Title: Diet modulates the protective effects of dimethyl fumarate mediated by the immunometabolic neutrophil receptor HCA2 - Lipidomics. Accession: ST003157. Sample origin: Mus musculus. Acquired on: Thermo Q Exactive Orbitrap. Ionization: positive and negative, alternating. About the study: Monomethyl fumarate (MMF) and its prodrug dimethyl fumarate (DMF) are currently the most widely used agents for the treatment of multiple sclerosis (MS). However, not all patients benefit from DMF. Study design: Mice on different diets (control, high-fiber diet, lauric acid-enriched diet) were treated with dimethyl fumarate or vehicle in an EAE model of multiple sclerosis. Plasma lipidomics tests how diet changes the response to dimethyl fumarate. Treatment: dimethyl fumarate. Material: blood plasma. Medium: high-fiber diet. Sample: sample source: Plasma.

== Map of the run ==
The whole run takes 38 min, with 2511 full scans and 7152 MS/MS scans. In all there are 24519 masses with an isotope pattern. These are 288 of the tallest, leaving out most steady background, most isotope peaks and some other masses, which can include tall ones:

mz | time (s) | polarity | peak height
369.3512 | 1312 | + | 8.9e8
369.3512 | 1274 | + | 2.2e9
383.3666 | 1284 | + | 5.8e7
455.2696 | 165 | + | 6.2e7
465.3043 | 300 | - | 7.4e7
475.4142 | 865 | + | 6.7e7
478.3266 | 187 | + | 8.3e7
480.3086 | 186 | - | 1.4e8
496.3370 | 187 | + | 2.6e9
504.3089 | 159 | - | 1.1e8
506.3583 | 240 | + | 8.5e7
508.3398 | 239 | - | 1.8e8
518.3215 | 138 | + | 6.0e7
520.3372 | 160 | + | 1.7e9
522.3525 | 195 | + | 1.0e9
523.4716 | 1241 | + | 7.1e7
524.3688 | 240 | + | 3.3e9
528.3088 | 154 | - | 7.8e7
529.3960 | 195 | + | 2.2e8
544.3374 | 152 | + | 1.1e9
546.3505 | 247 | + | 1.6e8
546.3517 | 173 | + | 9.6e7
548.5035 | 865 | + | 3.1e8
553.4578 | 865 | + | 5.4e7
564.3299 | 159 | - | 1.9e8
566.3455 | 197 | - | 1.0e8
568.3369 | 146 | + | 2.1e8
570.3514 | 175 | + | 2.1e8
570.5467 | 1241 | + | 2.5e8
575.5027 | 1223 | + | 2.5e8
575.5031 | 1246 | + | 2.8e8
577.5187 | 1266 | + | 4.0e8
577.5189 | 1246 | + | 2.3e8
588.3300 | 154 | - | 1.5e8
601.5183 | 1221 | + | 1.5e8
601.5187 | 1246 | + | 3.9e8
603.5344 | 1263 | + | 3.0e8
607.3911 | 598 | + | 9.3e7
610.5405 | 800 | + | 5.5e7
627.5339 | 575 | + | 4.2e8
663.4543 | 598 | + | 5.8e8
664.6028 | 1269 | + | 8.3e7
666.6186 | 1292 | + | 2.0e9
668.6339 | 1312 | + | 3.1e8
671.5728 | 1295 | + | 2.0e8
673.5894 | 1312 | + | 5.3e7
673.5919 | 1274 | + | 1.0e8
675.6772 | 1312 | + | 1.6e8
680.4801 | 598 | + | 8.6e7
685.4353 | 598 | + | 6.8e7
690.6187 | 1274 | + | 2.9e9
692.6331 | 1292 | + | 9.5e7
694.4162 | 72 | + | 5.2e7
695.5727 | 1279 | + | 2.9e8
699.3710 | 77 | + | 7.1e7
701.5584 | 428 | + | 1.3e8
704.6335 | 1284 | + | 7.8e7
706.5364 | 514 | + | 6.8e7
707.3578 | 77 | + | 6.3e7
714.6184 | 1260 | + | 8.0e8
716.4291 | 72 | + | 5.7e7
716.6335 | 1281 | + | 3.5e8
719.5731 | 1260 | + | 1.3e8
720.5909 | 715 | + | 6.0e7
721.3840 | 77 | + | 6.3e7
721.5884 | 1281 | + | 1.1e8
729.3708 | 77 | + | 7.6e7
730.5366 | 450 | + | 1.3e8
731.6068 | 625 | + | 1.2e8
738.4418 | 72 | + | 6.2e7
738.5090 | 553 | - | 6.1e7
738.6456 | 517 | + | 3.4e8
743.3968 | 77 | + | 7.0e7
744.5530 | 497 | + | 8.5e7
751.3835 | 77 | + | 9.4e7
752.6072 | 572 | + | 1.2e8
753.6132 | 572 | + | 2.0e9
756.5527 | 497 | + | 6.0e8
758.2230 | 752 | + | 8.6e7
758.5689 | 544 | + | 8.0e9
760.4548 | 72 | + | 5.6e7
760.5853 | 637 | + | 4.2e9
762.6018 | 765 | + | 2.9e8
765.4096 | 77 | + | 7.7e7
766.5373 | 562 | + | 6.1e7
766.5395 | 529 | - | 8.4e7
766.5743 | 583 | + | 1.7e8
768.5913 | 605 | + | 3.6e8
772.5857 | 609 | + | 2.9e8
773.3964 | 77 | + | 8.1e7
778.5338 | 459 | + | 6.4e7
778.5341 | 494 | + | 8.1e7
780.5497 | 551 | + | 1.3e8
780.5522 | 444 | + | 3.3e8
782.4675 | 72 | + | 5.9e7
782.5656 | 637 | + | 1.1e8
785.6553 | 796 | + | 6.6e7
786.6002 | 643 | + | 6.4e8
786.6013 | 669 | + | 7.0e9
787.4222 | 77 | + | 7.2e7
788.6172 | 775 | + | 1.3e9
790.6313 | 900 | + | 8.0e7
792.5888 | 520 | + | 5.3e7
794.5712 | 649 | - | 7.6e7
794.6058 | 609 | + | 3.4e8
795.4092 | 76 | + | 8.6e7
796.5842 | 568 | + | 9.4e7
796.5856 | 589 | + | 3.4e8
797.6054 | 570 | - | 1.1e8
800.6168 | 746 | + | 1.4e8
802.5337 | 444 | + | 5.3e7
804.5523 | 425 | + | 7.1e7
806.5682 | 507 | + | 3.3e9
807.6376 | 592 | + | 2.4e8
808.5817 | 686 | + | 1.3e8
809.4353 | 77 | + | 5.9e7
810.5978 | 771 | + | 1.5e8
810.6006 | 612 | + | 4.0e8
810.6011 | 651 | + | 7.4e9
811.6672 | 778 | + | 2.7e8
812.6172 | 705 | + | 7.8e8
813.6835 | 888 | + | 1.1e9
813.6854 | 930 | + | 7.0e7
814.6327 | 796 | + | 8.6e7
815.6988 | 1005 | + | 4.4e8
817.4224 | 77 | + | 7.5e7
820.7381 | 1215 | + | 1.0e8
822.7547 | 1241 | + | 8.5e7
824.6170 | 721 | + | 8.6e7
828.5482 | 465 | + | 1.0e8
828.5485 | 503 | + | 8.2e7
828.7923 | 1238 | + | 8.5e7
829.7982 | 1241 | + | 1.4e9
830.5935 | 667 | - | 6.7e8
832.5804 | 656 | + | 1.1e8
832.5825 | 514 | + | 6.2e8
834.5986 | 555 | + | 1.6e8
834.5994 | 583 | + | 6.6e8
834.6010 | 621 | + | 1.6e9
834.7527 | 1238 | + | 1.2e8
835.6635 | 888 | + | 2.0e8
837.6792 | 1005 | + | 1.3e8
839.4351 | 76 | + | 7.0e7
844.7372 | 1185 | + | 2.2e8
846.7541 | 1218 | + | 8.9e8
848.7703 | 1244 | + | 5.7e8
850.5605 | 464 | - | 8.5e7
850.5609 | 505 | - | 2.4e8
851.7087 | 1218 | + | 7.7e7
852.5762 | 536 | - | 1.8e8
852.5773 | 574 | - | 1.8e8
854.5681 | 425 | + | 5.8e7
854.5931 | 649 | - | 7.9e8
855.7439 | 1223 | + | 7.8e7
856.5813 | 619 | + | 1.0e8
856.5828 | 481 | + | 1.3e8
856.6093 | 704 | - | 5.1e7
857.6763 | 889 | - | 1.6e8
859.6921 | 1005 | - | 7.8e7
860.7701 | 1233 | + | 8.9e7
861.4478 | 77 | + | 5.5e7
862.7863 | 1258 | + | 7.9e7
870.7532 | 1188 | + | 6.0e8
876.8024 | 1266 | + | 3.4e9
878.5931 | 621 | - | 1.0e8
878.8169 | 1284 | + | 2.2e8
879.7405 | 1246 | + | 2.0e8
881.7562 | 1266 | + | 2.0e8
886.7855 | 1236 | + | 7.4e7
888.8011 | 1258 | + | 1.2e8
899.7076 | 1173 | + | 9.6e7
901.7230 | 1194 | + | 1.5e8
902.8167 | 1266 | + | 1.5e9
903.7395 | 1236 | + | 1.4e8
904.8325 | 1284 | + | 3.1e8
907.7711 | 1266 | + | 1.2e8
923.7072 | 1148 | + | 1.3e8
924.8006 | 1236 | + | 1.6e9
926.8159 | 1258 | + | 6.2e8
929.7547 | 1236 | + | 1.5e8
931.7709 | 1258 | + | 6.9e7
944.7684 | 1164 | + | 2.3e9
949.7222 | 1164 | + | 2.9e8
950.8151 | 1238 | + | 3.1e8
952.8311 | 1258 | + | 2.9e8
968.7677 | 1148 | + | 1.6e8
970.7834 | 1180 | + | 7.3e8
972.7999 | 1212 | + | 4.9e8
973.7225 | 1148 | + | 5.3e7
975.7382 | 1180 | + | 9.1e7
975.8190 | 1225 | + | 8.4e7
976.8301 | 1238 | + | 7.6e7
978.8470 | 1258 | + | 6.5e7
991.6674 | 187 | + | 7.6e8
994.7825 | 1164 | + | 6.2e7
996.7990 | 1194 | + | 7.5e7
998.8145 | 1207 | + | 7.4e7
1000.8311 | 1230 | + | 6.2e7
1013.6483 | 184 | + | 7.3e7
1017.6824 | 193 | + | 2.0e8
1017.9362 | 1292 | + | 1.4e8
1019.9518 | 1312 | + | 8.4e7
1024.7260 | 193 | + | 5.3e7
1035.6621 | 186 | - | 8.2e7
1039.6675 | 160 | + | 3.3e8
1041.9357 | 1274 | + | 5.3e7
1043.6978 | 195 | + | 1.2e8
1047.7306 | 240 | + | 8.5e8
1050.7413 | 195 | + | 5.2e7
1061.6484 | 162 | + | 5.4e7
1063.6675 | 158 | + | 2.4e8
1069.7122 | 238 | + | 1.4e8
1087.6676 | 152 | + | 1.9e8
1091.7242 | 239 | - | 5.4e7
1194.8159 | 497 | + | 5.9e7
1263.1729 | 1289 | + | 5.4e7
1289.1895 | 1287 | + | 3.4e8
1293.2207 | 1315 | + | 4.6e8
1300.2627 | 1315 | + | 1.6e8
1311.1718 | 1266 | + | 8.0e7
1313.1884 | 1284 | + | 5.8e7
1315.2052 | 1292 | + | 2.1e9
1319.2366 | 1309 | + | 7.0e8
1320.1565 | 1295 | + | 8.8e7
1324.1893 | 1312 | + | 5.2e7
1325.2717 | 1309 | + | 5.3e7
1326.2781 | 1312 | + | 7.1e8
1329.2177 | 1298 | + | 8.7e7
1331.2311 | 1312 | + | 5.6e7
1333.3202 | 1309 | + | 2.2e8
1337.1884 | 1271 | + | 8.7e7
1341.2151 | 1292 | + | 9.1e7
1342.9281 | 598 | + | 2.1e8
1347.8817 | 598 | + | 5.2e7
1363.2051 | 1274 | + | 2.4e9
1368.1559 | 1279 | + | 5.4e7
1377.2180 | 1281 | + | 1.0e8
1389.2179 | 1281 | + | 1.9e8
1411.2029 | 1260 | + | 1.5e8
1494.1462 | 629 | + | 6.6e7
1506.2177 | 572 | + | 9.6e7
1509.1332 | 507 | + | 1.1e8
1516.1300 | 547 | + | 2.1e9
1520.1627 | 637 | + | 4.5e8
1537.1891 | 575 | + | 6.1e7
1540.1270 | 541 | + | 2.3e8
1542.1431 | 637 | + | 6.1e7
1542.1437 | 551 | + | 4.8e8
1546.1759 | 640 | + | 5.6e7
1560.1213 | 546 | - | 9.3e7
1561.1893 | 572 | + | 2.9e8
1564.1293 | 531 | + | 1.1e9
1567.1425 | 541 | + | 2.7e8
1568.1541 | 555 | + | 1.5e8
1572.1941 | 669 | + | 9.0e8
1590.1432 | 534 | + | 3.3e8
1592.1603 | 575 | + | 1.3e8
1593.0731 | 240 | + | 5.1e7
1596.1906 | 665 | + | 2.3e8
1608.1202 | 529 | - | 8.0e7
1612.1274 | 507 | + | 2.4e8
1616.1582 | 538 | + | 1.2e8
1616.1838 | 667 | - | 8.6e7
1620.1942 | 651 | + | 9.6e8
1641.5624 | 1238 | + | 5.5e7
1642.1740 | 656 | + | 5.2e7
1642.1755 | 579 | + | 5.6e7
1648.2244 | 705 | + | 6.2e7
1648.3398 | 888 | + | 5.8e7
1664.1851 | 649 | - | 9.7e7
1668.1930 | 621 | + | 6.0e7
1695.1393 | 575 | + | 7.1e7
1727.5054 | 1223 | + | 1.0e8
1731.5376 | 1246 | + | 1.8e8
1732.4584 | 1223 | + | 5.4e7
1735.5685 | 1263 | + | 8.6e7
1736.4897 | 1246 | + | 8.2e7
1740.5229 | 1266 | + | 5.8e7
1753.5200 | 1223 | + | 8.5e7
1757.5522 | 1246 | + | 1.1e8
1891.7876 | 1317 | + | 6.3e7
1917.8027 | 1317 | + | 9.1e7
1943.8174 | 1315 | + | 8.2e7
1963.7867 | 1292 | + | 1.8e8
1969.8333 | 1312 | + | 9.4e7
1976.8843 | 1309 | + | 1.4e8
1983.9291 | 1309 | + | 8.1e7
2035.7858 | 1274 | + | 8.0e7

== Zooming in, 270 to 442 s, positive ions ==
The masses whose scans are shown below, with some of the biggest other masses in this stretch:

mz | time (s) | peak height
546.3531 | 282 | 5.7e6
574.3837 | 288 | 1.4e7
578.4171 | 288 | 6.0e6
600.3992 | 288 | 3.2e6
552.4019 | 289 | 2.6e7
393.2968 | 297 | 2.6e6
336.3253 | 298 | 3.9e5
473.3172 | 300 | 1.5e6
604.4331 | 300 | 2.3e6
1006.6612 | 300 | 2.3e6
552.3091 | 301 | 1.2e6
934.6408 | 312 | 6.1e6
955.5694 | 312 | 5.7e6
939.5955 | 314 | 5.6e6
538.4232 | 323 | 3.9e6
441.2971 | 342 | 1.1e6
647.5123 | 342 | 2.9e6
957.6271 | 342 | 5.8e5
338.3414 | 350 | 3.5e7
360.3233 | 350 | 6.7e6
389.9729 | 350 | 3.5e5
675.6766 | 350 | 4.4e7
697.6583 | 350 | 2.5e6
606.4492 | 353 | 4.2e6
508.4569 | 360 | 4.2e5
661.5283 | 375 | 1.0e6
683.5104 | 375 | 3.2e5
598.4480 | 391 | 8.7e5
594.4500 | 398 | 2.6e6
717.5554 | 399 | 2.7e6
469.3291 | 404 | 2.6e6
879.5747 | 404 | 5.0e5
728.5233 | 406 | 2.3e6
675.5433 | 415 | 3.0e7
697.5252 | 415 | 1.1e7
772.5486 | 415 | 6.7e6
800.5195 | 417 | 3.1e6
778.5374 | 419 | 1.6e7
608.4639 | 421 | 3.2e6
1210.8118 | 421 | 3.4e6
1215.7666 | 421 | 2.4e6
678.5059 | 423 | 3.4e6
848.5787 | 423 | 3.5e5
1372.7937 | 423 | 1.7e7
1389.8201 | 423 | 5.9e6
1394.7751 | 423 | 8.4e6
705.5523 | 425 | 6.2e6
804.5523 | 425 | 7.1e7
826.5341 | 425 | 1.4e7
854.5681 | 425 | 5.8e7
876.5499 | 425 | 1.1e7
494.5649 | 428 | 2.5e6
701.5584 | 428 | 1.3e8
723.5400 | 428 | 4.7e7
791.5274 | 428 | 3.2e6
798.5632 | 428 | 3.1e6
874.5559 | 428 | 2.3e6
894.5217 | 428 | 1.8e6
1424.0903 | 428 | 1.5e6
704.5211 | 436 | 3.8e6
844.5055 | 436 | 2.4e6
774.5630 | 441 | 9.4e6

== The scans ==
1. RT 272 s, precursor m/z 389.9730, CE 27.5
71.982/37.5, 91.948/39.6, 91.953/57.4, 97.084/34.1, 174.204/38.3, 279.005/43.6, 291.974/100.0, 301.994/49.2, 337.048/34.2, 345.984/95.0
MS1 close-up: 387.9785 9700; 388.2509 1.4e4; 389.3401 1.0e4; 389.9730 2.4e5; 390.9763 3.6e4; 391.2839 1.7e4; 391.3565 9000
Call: Likely inorganic or metal-containing ion. (p = 0.80)

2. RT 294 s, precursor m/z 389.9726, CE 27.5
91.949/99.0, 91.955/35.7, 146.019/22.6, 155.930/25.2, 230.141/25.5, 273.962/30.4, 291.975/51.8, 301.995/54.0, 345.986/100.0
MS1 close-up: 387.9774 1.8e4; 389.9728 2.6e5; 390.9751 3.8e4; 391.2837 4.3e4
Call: Likely inorganic or metal-containing ion. (p = 0.80)

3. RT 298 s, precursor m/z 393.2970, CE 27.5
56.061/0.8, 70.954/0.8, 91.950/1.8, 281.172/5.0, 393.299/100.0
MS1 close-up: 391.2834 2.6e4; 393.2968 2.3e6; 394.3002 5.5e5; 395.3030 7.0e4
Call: Ion formula probably C22H42NaO4+. (p = 0.52).
Structure candidates for C22H42O4 [M+Na]+, most likely first:
  Dioctyl adipate, CCCCCCCCOC(=O)CCCCC(=O)OCCCCCCCC: 0.33
  Di(2-ethylhexyl) adipate, CCCCC(CC)COC(=O)CCCCC(=O)OCC(CC)CCCC: 0.04
  something else: 0.63
Assigned peaks:
  281.172 C14H26NaO4+ loss of C8H16
  393.299 C22H42NaO4+ (precursor)

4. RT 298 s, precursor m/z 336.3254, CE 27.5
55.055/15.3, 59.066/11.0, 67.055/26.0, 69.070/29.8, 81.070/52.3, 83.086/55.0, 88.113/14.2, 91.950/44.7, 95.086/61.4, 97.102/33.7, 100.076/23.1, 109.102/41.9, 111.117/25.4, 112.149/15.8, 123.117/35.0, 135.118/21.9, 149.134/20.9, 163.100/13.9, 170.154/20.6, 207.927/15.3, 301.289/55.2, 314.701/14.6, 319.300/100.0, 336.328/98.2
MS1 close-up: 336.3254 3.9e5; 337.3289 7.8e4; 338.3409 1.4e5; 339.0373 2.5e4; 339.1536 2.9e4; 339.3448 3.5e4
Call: A weak lead: FA 22:2 amide, C22H41NO, [M+H]+. (p = 0.61).
Assigned peaks:
  55.055 C4H7+
  67.055 C5H7+
  69.070 C5H9+
  81.070 C6H9+
  83.086 C6H11+
  88.113 C5H14N+
  95.086 C7H11+
  97.102 C7H13+
  100.076 C5H10NO+
  109.102 C8H13+
  111.117 C8H15+
  123.117 C9H15+
  135.118 C10H15+
  149.134 C11H17+ loss of C11H25NO
  170.154 C10H20NO+ loss of C12H22
  301.289 C22H37+ loss of H2O + NH3
  319.300 C22H39O+ loss of NH3
  336.328 C22H42NO+ (precursor)

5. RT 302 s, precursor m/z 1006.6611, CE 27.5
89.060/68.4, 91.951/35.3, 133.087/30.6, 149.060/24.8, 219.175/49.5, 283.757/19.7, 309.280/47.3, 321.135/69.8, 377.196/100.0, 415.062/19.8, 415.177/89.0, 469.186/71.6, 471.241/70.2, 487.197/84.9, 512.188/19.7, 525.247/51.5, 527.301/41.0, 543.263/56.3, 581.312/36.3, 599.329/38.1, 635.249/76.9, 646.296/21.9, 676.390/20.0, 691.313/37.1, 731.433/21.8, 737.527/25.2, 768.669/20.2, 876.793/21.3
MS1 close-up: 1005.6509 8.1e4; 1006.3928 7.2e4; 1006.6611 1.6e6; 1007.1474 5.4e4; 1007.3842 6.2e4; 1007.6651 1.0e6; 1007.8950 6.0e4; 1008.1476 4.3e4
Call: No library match. No confident formula. Low-mass fragments fit 89.060 C4H9O2+. Often a marker: 89.060 (polyethylene glycol unit); isomers are possible.

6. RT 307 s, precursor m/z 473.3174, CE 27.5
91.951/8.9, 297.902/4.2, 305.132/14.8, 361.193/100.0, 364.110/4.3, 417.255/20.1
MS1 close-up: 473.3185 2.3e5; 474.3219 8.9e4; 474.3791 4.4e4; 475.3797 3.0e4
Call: Ion formula probably C29H46O3P+. (p = 0.72).
Assigned peaks:
  305.132 C17H22O3P+ loss of C12H24
  361.193 C21H30O3P+ loss of C8H16
  417.255 C25H38O3P+ loss of C4H8

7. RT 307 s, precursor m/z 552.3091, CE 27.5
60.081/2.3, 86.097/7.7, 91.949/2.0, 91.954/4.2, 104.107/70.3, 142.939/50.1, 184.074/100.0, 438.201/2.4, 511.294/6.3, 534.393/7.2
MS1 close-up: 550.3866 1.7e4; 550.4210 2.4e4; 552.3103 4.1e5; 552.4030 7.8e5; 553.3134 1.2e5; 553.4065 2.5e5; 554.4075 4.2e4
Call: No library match. No confident formula. Low-mass fragments fit 104.107 C5H14NO+, 86.097 C5H12N+. Often a marker: 104.107 (choline); isomers are possible. The spectrum may be mixed.

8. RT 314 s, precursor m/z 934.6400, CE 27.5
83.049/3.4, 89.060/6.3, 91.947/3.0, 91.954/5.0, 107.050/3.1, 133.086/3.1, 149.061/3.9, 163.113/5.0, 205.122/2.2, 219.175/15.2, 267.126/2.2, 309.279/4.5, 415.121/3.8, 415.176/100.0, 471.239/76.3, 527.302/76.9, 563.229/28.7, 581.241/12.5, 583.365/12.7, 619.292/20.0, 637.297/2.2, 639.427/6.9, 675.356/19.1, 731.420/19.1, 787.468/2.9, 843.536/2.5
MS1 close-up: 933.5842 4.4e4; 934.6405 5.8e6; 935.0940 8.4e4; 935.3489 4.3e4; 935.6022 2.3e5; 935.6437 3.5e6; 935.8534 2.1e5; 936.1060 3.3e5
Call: Tentatively CC(C)(C)c1cc(CCC(=O)OCC(CO)(COC(=O)CCc2cc(C(C)(C)C)c(O)c(C(C)(C)C)c2)COC(=O)CCc2cc(C(C)(C)C)c(O)c(C(C)(C)C)c2)cc(C(C)(C)C)c1O (C56H84O10, [M+NH4]+). (p = 0.69).
Structure candidates for C56H84O10 [M+NH4]+, most likely first:
  CC(C)(C)c1cc(CCC(=O)OCC(CO)(COC(=O)CCc2cc(C(C)(C)C)c(O)c(C(C)(C)C)c2)COC(=O)CCc2cc(C(C)(C)C)c(O)c(C(C)(C)C)c2)cc(C(C)(C)C)c1O: 0.69
  something else: 0.31
Assigned peaks:
  163.113 C11H15O+
  219.175 C15H23O+
  309.279 C20H37O2+
  415.176 C23H27O7+
  471.239 C27H35O7+
  527.302 C31H43O7+
  581.241 C32H37O10+
  583.365 C35H51O7+
  639.427 C39H59O7+

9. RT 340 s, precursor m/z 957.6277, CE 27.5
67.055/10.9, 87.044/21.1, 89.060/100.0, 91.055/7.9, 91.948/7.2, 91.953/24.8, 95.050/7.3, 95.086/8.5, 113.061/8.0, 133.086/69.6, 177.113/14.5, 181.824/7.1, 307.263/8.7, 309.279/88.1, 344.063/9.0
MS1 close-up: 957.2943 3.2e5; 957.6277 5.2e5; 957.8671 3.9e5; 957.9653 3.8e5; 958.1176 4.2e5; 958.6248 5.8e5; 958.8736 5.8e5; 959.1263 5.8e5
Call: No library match. No confident formula. Low-mass fragments fit 95.086 C7H11+, 91.055 C7H7+, 89.060 C4H9O2+, 87.044 C4H7O2+, 67.055 C5H7+. Often a marker: 89.060 (polyethylene glycol unit); isomers are possible. The spectrum may be mixed.

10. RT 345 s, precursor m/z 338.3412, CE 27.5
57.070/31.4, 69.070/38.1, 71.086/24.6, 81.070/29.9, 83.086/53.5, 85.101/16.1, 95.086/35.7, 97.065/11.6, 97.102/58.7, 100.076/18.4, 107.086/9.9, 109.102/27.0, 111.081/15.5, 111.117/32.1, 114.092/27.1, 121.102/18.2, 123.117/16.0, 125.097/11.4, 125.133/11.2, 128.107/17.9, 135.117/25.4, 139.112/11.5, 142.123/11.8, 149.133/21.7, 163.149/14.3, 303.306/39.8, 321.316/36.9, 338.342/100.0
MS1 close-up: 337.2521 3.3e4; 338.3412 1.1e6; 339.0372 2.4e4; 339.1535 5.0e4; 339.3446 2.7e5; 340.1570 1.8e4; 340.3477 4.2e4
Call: Lipid FA 22:1 amide (C22H43NO, [M+H]+), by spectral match.
Assigned peaks:
  57.070 C4H9+
  69.070 C5H9+
  71.086 C5H11+
  81.070 C6H9+
  83.086 C6H11+
  85.101 C6H13+
  95.086 C7H11+
  97.065 C6H9O+
  97.102 C7H13+
  100.076 C5H10NO+
  107.086 C8H11+
  109.102 C8H13+
  111.081 C7H11O+
  111.117 C8H15+
  114.092 C6H12NO+
  121.102 C9H13+
  123.117 C9H15+
  125.097 C8H13O+
  125.133 C9H17+
  128.107 C7H14NO+
  135.117 C10H15+
  139.112 C9H15O+ loss of C13H29N
  142.123 C8H16NO+ loss of C14H28
  149.133 C11H17+
  163.149 C12H19+
  303.306 C22H39+ loss of H2O + NH3
  321.316 C22H41O+ loss of NH3
  338.342 C22H44NO+ (precursor)

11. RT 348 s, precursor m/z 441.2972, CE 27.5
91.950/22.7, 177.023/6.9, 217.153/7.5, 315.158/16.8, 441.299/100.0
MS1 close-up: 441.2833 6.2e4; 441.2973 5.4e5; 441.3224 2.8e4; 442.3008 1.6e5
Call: Ion formula probably C26H42NaO4+.

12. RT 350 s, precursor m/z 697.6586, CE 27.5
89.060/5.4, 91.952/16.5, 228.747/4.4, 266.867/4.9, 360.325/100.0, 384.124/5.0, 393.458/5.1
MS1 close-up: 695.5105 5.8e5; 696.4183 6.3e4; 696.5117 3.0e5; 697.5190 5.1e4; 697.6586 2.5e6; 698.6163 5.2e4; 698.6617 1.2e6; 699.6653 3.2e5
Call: Appears at about the same time as scan 10, and together they fit one molecule, C22H43NO, as [M+H]+ there and [2M+Na]+ here. A weak lead: FA 22:1 amide, C22H43NO, [2M+Na]+. This ion alone may not settle the call. (p = 0.56)

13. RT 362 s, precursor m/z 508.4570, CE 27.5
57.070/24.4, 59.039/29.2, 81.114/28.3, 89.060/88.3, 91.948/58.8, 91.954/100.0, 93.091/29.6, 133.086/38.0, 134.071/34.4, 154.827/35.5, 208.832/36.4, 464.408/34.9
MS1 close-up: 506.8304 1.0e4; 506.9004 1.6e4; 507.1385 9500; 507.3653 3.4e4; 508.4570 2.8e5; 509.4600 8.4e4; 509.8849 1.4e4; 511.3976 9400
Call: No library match. No confident formula. Low-mass fragments fit 89.060 C4H9O2+, 57.070 C4H9+. Often a marker: 89.060 (polyethylene glycol unit); isomers are possible.

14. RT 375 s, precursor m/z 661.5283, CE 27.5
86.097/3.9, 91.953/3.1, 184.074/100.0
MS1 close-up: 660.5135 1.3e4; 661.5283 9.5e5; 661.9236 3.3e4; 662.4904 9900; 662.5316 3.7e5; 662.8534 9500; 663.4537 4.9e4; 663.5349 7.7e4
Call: [M+H]+ of SM 31:1;O2, C36H73N2O6P (rule-based lipid annotation).
Assigned peaks:
  184.074 C5H15NO4P+

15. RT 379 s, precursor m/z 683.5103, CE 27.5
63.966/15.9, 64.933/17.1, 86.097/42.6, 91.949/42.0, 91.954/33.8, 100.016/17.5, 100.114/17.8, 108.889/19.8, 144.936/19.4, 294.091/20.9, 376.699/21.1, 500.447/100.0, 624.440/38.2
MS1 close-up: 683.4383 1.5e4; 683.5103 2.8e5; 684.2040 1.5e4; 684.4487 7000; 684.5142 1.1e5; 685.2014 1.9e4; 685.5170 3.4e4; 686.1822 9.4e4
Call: Appears at about the same time as scan 14, and together they fit one molecule, C36H73N2O6P, as [M+H]+ there and [M+Na]+ here. That would make the ion C36H73N2NaO6P+.

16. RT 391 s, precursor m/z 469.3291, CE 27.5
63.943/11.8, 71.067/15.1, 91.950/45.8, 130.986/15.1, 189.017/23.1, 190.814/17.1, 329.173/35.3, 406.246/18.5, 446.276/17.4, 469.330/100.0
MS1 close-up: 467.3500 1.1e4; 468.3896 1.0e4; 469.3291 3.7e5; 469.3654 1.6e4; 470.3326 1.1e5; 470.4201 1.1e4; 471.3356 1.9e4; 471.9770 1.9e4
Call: Ion formula probably C28H46NaO4+.

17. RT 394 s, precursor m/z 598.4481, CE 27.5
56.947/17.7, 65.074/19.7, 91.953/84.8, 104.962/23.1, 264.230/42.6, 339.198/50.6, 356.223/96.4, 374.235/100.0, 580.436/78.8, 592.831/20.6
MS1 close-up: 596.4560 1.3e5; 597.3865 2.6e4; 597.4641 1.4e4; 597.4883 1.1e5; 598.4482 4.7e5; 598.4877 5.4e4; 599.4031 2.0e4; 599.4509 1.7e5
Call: Ion formula probably C32H65NNaO5S+. (p = 0.60).
Structure candidates for C32H65NO5S [M+Na]+, most likely first:
  Sulfobacin B, CC(C)CCCCCCCCCCCC(=O)NC(CS(=O)(=O)O)C(O)CCCCCCCCCCCC(C)C: 0.26
  something else: 0.74
Assigned peaks:
  104.962 H2NaO3S+
  264.230 C15H31NNaO+
  339.198 C17H32NaO3S+
  356.223 C17H35NNaO3S+
  580.436 C32H63NNaO4S+ loss of H2O

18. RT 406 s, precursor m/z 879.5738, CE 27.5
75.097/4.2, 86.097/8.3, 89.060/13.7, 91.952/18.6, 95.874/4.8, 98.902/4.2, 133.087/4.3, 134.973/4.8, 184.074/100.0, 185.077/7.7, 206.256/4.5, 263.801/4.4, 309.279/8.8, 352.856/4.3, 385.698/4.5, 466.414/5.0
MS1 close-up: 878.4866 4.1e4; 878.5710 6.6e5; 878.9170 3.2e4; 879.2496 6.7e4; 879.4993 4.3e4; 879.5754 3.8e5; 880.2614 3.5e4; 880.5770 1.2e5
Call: Likely the lipid PC 44:12 (C52H80NO8P, [M+H]+). What was isolated is the M+1 isotope of that ion. (p = 0.81)

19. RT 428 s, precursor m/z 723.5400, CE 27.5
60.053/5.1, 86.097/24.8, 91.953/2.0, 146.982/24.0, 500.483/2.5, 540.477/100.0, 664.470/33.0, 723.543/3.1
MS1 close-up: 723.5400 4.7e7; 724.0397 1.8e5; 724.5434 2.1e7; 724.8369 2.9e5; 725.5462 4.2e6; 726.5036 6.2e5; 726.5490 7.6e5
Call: [M+Na]+ of SM 34:2;O2, C39H77N2O6P. (p = 0.99).
Assigned peaks:
  86.097 C5H12N+
  146.982 C2H5NaO4P+
  664.470 C36H68NNaO6P+ loss of C3H9N
  723.543 C39H77N2NaO6P+ (precursor)

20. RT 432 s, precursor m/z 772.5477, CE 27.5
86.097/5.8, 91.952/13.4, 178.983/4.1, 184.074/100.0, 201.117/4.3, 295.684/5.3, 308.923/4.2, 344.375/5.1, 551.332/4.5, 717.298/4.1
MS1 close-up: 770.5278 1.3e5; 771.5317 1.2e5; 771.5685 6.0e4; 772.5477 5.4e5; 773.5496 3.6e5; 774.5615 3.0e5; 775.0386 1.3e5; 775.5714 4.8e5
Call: Likely the lipid PC 34:3;O (C42H78NO9P, [M+H]+). This scan alone may not settle the call. (p = 0.75).
Assigned peaks:
  86.097 C5H12N+
  184.074 C5H15NO4P+

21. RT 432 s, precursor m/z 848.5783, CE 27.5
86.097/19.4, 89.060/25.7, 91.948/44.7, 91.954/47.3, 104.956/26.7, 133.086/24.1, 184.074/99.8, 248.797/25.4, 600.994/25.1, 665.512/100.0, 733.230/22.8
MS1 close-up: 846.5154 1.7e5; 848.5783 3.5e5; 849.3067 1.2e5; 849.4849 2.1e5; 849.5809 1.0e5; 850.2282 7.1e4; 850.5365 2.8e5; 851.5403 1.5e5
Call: Ion formula probably C46H84NNaO9P+. (p = 0.70).
Assigned peaks:
  86.097 C5H12N+

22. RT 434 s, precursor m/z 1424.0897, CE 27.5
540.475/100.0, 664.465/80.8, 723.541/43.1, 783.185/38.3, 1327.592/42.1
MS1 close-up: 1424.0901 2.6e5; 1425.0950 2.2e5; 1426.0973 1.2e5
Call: Appears at about the same time as scan 19, and the two masses fit one molecule, C39H77N2O6P, as [M+Na]+ there and [2M+Na]+ here. So this ion is probably C78H154N4NaO12P2+.

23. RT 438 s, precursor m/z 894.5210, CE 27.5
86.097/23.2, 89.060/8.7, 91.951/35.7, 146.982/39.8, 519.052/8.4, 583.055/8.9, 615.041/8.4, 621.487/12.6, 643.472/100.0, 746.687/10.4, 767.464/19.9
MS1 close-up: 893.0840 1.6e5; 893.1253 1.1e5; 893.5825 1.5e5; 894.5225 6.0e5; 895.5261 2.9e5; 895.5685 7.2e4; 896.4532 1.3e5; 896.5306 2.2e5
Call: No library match. No confident formula. Low-mass fragments fit 89.060 C4H9O2+, 86.097 C5H12N+. Often a marker: 86.097 (leucine or isoleucine immonium); isomers are possible.

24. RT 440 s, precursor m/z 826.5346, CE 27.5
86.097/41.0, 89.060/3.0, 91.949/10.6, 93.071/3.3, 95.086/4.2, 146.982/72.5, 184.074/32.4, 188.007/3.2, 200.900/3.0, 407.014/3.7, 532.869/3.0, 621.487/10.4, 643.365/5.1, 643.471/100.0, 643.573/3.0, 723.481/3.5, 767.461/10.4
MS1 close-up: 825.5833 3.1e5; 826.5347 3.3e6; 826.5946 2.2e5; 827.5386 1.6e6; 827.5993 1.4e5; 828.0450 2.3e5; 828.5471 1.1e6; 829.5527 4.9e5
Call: Likely formula C46H78NO8P ([M+Na]+, ion C46H78NNaO8P+). (p = 0.87).
Assigned peaks:
  86.097 C5H12N+
  95.086 C7H11+
  146.982 C2H5NaO4P+
  767.461 C43H69NaO8P+ loss of C3H9N

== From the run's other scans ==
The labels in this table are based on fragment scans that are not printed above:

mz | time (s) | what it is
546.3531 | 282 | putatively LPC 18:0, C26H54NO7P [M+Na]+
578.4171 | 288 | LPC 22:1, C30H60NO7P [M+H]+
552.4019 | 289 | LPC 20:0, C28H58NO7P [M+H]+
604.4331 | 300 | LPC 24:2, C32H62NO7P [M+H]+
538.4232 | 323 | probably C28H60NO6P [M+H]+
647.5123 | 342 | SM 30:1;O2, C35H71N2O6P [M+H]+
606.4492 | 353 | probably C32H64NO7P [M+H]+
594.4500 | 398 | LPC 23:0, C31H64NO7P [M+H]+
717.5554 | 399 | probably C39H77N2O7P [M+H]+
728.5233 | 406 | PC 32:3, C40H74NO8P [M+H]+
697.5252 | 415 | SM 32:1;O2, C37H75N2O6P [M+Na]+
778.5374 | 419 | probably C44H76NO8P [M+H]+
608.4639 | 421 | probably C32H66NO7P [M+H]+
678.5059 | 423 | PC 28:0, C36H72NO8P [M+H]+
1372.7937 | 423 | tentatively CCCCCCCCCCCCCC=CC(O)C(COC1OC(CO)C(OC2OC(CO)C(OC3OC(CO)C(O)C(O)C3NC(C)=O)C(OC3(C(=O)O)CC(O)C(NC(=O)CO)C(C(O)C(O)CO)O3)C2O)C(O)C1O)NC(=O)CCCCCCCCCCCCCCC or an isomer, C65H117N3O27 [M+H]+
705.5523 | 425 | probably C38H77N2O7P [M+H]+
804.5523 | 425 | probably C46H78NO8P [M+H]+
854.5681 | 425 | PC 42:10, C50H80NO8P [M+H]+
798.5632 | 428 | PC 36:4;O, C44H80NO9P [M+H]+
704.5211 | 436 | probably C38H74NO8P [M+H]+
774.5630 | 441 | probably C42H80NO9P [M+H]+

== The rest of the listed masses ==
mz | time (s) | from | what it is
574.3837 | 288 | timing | probably [M+Na]+ of the molecule that gives 552.4019 (LPC 20:0)
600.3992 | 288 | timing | probably [M+Na]+ of the molecule that gives 578.4171 (LPC 22:1)
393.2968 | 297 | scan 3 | tentatively C22H42NaO4+
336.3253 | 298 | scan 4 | tentatively FA 22:2 amide, C22H41NO [M+H]+, usually a lab contaminant
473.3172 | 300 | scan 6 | tentatively C29H46O3P+
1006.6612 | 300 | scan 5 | unknown
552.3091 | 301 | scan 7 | unknown
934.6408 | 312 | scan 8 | tentatively CC(C)(C)c1cc(CCC(=O)OCC(CO)(COC(=O)CCc2cc(C(C)(C)C)c(O)c(C(C)(C)C)c2)COC(=O)CCc2cc(C(C)(C)C)c(O)c(C(C)(C)C)c2)cc(C(C)(C)C)c1O, C56H84O10 [M+NH4]+, usually a lab contaminant
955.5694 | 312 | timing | probably [M+K]+ of the molecule that gives 934.6408 (C56H84O10), usually a lab contaminant
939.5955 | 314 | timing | probably [M+Na]+ of the molecule that gives 934.6408 (C56H84O10), usually a lab contaminant
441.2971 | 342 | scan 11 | tentatively C26H42NaO4+
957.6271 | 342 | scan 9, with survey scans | probably an isotope peak of 957.2947
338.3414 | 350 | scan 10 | putatively FA 22:1 amide, C22H43NO [M+H]+, usually a lab contaminant
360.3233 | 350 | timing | probably [M+Na]+ of the molecule that gives 338.3414 (putatively FA 22:1 amide), usually a lab contaminant
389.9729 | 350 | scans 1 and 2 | probably an inorganic or metal-containing ion
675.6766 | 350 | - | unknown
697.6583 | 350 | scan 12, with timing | probably [2M+Na]+ of the molecule that gives 338.3414 (putatively FA 22:1 amide), usually a lab contaminant
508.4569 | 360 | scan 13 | unknown
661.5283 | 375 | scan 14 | SM 31:1;O2, C36H73N2O6P [M+H]+
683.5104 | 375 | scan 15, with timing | probably [M+Na]+ of the molecule that gives 661.5283 (SM 31:1;O2)
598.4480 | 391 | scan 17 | tentatively C32H65NNaO5S+
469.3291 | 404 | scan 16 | tentatively C28H46NaO4+
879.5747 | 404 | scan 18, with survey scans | probably an isotope peak of 878.5706
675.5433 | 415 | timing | probably [M+H]+ of the molecule that gives 697.5252 (SM 32:1;O2)
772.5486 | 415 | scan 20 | likely PC 34:3;O, C42H78NO9P [M+H]+
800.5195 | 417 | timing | probably [M+Na]+ of the molecule that gives 778.5374 (C44H76NO8P)
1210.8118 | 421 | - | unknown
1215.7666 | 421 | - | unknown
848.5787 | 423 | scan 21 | tentatively C46H84NNaO9P+
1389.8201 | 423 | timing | probably [M+NH4]+ of the molecule that gives 1372.7937 (C65H117N3O27)
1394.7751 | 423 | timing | probably [M+Na]+ of the molecule that gives 1372.7937 (C65H117N3O27)
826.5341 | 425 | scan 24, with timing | probably [M+Na]+ of the molecule that gives 804.5523 (C46H78NO8P)
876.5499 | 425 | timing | probably [M+Na]+ of the molecule that gives 854.5681 (PC 42:10)
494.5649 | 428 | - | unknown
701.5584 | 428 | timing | probably [M+H]+ of the molecule that gives 723.5400 (SM 34:2;O2)
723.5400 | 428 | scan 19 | SM 34:2;O2, C39H77N2O6P [M+Na]+
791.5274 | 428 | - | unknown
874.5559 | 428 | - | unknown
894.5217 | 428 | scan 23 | unknown
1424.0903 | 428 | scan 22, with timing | probably [2M+Na]+ of the molecule that gives 723.5400 (SM 34:2;O2)
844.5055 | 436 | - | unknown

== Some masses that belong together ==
- At 288 s, 2 masses probably come from one molecule, LPC 22:1 (C30H60NO7P): 578.4171 [M+H]+ and 600.3992 [M+Na]+.
- At 289 s, 2 masses probably come from one molecule, LPC 20:0 (C28H58NO7P): 552.4019 [M+H]+ and 574.3837 [M+Na]+.
- At 312 s, 3 masses probably come from one molecule, tentatively CC(C)(C)c1cc(CCC(=O)OCC(CO)(COC(=O)CCc2cc(C(C)(C)C)c(O)c(C(C)(C)C)c2)COC(=O)CCc2cc(C(C)(C)C)c(O)c(C(C)(C)C)c2)cc(C(C)(C)C)c1O (C56H84O10), usually a lab contaminant: 934.6408 [M+NH4]+, 939.5955 [M+Na]+ and 955.5694 [M+K]+.
- At 350 s, 3 masses probably come from one molecule, putatively FA 22:1 amide (C22H43NO), usually a lab contaminant: 338.3414 [M+H]+, 360.3233 [M+Na]+ and 697.6583 [2M+Na]+.
- At 375 s, 2 masses probably come from one molecule, SM 31:1;O2 (C36H73N2O6P): 661.5283 [M+H]+ and 683.5104 [M+Na]+.
- At 415 s, 2 masses probably come from one molecule, SM 32:1;O2 (C37H75N2O6P): 697.5252 [M+Na]+ and 675.5433 [M+H]+.
- At 419 s, 2 masses probably come from one molecule, C44H76NO8P: 778.5374 [M+H]+ and 800.5195 [M+Na]+.
- At 423 s, 3 masses probably come from one molecule, tentatively CCCCCCCCCCCCCC=CC(O)C(COC1OC(CO)C(OC2OC(CO)C(OC3OC(CO)C(O)C(O)C3NC(C)=O)C(OC3(C(=O)O)CC(O)C(NC(=O)CO)C(C(O)C(O)CO)O3)C2O)C(O)C1O)NC(=O)CCCCCCCCCCCCCCC or an isomer (C65H117N3O27): 1372.7937 [M+H]+, 1394.7751 [M+Na]+ and 1389.8201 [M+NH4]+.
- At 425 s, 2 masses probably come from one molecule, PC 42:10 (C50H80NO8P): 854.5681 [M+H]+ and 876.5499 [M+Na]+.
- At 425 s, 2 masses probably come from one molecule, C46H78NO8P: 804.5523 [M+H]+ and 826.5341 [M+Na]+.
- At 428 s, 3 masses probably come from one molecule, SM 34:2;O2 (C39H77N2O6P): 723.5400 [M+Na]+, 701.5584 [M+H]+ and 1424.0903 [2M+Na]+.